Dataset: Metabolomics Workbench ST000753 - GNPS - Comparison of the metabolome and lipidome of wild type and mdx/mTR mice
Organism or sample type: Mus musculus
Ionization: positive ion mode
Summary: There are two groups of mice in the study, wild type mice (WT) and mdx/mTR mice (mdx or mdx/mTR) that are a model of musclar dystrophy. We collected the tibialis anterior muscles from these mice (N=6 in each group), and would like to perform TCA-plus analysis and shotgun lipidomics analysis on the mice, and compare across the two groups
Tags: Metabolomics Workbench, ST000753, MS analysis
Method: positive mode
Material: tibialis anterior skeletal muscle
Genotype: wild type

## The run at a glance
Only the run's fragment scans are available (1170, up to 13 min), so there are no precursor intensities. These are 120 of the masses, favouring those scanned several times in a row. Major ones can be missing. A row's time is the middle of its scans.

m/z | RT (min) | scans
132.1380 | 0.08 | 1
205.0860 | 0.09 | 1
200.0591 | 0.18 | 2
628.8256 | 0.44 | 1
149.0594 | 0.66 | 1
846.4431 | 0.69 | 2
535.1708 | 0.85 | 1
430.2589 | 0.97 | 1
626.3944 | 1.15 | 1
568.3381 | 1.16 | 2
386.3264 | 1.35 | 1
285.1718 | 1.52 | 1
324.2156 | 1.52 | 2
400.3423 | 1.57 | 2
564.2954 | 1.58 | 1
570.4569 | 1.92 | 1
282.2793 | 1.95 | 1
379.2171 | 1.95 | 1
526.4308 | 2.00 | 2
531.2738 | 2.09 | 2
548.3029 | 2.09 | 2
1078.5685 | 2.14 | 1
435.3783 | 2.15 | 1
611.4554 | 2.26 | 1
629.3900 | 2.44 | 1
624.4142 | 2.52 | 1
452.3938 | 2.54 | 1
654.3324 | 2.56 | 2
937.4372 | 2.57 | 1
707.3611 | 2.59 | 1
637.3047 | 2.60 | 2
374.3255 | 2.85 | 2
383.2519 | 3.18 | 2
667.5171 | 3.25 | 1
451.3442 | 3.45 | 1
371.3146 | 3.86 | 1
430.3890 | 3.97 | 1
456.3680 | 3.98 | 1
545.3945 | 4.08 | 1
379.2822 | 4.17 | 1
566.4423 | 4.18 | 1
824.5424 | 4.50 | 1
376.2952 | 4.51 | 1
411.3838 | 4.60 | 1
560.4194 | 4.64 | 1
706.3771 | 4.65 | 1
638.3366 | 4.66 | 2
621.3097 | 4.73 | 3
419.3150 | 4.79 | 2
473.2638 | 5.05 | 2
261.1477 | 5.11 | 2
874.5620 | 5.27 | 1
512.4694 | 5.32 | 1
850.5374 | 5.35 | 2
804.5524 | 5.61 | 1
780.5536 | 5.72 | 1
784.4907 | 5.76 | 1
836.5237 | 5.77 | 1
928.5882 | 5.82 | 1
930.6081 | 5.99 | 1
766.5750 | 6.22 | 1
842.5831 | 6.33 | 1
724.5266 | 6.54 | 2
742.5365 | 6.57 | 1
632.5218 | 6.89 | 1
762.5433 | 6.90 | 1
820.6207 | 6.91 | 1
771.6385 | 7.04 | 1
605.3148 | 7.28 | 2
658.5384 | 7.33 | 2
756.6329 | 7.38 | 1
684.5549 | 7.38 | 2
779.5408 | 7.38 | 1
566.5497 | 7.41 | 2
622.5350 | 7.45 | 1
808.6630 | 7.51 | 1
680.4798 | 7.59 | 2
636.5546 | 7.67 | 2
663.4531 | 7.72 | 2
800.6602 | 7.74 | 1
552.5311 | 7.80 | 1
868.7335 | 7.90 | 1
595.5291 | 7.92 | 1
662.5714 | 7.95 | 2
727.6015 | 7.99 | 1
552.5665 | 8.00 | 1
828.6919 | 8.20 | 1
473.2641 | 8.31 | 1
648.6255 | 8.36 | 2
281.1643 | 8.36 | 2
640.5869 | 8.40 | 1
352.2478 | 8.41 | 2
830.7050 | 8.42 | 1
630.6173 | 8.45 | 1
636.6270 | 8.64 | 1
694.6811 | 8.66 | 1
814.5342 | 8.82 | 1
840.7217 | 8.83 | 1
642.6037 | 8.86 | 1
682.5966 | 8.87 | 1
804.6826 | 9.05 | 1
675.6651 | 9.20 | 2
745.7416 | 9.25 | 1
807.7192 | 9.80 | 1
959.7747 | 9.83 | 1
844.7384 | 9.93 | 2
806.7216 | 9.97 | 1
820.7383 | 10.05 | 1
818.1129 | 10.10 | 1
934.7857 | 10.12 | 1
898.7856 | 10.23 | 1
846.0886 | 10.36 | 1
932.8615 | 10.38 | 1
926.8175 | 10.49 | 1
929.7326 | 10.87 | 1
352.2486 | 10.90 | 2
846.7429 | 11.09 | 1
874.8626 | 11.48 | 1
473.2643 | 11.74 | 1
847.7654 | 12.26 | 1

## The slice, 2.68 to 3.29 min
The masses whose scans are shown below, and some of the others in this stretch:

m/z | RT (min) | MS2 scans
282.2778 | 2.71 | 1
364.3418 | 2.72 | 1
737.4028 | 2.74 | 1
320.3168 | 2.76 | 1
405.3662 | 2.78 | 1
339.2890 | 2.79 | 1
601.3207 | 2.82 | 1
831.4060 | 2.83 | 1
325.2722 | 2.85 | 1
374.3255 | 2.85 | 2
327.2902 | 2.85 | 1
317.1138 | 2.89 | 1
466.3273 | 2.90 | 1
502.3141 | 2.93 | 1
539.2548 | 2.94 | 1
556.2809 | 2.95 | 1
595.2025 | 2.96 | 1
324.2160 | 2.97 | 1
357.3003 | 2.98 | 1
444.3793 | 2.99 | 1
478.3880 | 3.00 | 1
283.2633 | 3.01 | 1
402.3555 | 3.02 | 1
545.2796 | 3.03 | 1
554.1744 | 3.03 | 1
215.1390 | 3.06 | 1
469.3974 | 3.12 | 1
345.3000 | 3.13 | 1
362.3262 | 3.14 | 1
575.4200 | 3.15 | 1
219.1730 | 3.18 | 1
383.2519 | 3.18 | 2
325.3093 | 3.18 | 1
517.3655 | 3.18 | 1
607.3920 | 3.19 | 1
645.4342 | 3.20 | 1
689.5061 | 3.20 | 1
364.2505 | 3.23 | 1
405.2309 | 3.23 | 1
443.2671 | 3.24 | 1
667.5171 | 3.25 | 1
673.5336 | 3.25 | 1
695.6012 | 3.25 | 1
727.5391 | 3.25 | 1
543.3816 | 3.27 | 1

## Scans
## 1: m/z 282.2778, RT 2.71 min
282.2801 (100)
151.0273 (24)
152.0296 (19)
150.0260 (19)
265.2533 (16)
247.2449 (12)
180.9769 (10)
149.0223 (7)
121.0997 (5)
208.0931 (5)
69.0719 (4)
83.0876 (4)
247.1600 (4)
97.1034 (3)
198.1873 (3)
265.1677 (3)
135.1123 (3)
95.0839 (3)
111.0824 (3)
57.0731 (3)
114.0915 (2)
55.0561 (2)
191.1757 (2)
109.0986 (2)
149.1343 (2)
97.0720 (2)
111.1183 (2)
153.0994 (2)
By mass alone: 114.0915 C6H12NO+. No confident formula. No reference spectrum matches.

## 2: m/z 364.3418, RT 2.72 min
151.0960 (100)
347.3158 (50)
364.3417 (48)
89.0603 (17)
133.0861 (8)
[M+NH4]+ of C20H42O4; probably 2-[2-(2-tetradecoxyethoxy)ethoxy]ethanol, CCCCCCCCCCCCCCOCCOCCOCCO or a near isomer. Confidence 0.72. Class: Organooxygen compounds.
Peaks: 151.0960 C6H15O4+ | 347.3158 C20H43O4+ | 364.3417 C20H46NO4+ (precursor)

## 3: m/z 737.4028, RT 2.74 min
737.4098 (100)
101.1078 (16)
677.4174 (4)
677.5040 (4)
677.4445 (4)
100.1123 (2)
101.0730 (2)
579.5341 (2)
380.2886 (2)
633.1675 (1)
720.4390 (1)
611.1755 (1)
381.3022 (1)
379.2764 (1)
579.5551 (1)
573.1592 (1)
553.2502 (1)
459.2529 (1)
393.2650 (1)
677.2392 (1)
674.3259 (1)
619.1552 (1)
By mass alone: 101.1078 C5H13N2+, 100.1123 C6H14N+. No confident formula. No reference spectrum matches.

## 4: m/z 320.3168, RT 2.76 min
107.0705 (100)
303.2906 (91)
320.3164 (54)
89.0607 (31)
Losses from the precursor: NH3 to 303.2906. By mass alone: 107.0705 C4H11O3+. No confident formula. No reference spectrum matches.

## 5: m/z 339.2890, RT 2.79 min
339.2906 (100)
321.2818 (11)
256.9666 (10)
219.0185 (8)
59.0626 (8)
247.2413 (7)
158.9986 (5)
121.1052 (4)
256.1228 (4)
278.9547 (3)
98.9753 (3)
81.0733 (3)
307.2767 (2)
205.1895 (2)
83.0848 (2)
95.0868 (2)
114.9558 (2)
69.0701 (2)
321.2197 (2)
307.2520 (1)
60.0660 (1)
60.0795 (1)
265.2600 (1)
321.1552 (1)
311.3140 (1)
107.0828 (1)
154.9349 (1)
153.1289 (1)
Tentative composition C21H39O3+. Possibly formed in the source.

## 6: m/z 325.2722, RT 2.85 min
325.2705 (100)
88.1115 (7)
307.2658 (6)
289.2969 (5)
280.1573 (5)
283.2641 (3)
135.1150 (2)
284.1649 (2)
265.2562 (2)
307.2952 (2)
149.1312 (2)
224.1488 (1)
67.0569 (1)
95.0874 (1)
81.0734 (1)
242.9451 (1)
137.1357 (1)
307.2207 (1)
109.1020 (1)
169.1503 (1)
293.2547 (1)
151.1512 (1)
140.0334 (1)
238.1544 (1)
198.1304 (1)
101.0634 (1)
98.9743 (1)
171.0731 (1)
By mass alone: 109.1020 C8H13+, 88.1115 C5H14N+. No confident formula. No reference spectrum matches.

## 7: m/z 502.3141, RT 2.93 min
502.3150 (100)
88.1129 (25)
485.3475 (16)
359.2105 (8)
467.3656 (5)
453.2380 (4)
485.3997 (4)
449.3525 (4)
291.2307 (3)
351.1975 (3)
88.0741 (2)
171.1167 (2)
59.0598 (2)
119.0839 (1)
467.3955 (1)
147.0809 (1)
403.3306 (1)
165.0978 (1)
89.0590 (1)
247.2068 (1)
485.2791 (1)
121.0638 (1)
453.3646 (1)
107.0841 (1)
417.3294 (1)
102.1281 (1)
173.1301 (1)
By mass alone: 171.1167 C13H15+, 88.1129 C5H14N+, 59.0598 C2H7N2+. No confident formula. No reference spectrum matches.

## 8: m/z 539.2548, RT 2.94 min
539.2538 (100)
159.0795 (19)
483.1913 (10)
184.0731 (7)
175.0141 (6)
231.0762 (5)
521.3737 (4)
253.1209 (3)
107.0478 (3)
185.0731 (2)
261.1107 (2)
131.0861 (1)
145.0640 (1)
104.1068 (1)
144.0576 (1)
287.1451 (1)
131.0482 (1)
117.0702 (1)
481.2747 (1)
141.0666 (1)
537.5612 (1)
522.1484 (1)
Losses from the precursor: C4H8 to 483.1913. By mass alone: 131.0861 C10H11+, 104.1068 C5H14NO+. No confident formula. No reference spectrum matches.

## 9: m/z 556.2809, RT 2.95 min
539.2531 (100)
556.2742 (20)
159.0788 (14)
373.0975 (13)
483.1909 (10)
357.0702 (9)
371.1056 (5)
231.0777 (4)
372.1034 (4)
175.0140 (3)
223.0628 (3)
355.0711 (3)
Losses from the precursor: NH3 to 539.2531. No confident formula. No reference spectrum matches.

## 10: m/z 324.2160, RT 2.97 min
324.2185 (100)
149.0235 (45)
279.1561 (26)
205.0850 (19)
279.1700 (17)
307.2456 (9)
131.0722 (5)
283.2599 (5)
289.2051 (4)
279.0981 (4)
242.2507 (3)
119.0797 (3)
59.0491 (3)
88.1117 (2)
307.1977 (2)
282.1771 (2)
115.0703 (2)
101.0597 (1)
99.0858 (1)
Tentative composition C18H30NO4+. This scan alone may not settle the call.

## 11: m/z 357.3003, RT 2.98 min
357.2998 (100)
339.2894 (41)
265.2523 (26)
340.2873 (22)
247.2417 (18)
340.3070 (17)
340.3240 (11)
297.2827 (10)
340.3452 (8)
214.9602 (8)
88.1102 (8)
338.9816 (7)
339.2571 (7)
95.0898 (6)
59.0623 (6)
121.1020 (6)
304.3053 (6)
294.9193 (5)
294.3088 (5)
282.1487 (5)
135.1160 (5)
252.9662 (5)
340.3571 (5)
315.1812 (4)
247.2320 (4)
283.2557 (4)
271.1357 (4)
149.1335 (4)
C21H41O4+; most likely C21H40O4 as [M+H]+. No structure assigned.

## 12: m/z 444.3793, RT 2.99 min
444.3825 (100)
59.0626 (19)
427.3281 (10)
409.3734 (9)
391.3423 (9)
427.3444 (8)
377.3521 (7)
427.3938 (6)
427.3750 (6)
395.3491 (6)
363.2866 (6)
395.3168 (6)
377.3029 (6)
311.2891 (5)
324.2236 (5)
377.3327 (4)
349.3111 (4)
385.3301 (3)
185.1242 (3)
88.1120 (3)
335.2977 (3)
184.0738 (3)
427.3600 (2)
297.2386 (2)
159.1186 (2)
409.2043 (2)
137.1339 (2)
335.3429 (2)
By mass alone: 88.1120 C5H14N+. No confident formula. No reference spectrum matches.

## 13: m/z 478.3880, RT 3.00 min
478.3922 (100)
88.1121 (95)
By mass alone: 88.1121 C5H14N+. Ranked ion formulas (unconfirmed): C29H52NO4+, score 0.56. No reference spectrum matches.

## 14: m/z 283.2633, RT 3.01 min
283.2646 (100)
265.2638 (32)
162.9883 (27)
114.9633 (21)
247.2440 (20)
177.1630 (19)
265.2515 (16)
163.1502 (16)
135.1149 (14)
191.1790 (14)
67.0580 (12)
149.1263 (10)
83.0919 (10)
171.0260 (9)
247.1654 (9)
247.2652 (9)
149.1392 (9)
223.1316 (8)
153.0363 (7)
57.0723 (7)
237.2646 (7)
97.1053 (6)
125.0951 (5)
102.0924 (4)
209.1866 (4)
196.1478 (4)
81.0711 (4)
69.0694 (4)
Tentative composition C18H35O2+.

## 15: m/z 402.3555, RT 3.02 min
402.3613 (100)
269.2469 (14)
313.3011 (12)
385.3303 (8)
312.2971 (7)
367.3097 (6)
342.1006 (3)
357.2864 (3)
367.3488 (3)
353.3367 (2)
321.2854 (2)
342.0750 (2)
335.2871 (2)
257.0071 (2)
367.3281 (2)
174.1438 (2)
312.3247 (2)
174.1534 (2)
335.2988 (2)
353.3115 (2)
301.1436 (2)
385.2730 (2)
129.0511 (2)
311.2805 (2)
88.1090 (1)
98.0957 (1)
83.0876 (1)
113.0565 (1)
Losses from the precursor: NH3 to 385.3303. By mass alone: 98.0957 C6H12N+. No confident formula. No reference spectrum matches.

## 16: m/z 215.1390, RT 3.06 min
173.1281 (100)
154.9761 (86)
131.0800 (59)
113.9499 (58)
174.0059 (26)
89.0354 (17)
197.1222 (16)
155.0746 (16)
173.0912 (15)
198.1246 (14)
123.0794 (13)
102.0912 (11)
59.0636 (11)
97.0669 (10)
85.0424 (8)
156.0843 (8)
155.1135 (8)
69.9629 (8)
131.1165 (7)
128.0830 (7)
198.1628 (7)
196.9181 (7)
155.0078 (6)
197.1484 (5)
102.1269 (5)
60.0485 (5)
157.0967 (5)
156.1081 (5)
Losses from the precursor: C2H2O to 173.1281, C3H6 to 173.0912. By mass alone: 173.0912 C7H13N2O3+, 102.1269 C6H16N+. No confident formula. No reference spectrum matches.

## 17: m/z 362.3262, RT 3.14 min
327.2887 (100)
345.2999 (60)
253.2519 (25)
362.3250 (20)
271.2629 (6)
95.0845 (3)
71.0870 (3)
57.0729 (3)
Likely the lipid MG 17:0 (C20H40O4, [M+NH4]+). Confidence 0.83.
Peaks: 253.2519 C17H33O+ | 271.2629 C17H35O2+ | 327.2887 C20H39O3+ | 345.2999 C20H41O4+ | 362.3250 C20H44NO4+ (precursor)

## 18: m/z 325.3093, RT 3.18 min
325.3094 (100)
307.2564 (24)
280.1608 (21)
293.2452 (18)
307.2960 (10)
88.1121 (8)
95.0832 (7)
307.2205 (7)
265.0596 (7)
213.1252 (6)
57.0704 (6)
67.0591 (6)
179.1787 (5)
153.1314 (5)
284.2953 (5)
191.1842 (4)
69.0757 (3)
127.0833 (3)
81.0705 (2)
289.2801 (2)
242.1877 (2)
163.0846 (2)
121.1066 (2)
By mass alone: 88.1121 C5H14N+, 81.0705 C6H9+, 57.0704 C4H9+. No confident formula. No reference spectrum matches.

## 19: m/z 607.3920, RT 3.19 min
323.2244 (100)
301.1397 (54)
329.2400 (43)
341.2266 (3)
Ranked ion formulas (unconfirmed): C31H56N2NaO8+, score 0.16. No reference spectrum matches.

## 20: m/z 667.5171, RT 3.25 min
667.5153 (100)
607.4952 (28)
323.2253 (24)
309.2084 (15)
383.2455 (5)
Losses from the precursor: C2H4O2 to 607.4952. Ranked ion formulas (unconfirmed): C38H72N2O5P+, score 0.11. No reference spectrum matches.

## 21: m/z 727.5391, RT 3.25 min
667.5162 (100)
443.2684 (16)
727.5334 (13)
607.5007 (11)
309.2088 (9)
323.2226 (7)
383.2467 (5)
Losses from the precursor: C2H4O2 to 667.5162. Ranked ion formulas (unconfirmed): C40H76N2O7P+, score 0.23. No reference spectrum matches.

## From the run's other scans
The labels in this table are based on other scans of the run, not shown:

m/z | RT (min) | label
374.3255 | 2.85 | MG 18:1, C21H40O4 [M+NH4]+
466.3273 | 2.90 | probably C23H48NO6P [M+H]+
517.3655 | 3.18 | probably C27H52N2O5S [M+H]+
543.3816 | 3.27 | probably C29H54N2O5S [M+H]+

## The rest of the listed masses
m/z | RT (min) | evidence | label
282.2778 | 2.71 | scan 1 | unassigned
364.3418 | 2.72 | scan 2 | likely 2-[2-(2-tetradecoxyethoxy)ethoxy]ethanol or an isomer, C20H42O4 [M+NH4]+, usually a lab contaminant
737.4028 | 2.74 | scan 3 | unassigned
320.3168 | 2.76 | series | probably an ethoxylated polymer, in a series 44.026 Da apart in neutral mass
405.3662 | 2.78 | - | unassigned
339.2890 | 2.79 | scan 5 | tentatively C21H39O3+
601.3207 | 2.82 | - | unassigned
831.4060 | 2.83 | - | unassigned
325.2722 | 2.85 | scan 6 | unassigned
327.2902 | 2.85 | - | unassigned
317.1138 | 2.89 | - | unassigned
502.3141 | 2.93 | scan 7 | unassigned
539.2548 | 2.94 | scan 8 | unassigned
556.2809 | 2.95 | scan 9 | unassigned
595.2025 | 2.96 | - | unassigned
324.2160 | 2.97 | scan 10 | tentatively C18H30NO4+
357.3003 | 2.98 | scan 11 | probably C21H40O4 [M+H]+
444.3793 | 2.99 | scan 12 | unassigned
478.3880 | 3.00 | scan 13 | unassigned
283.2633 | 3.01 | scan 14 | tentatively C18H35O2+
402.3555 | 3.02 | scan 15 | unassigned
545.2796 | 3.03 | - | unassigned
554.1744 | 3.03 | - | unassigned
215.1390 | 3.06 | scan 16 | unassigned
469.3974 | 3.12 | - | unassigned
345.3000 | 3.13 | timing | probably [M+H]+ of the molecule that gives 362.3262 (likely MG 17:0)
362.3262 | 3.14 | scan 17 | likely MG 17:0, C20H40O4 [M+NH4]+
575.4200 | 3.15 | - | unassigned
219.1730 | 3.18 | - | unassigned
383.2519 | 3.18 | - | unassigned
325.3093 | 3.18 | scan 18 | unassigned
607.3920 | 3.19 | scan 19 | unassigned
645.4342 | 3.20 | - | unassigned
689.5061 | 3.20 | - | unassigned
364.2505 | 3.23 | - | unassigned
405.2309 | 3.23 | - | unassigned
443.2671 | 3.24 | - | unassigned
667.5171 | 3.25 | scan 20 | unassigned
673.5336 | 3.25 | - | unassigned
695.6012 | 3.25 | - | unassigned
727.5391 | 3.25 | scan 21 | unassigned

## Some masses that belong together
- At 3.14 min, 2 masses probably come from one molecule, likely MG 17:0 (C20H40O4): 362.3262 [M+NH4]+ and 345.3000 [M+H]+.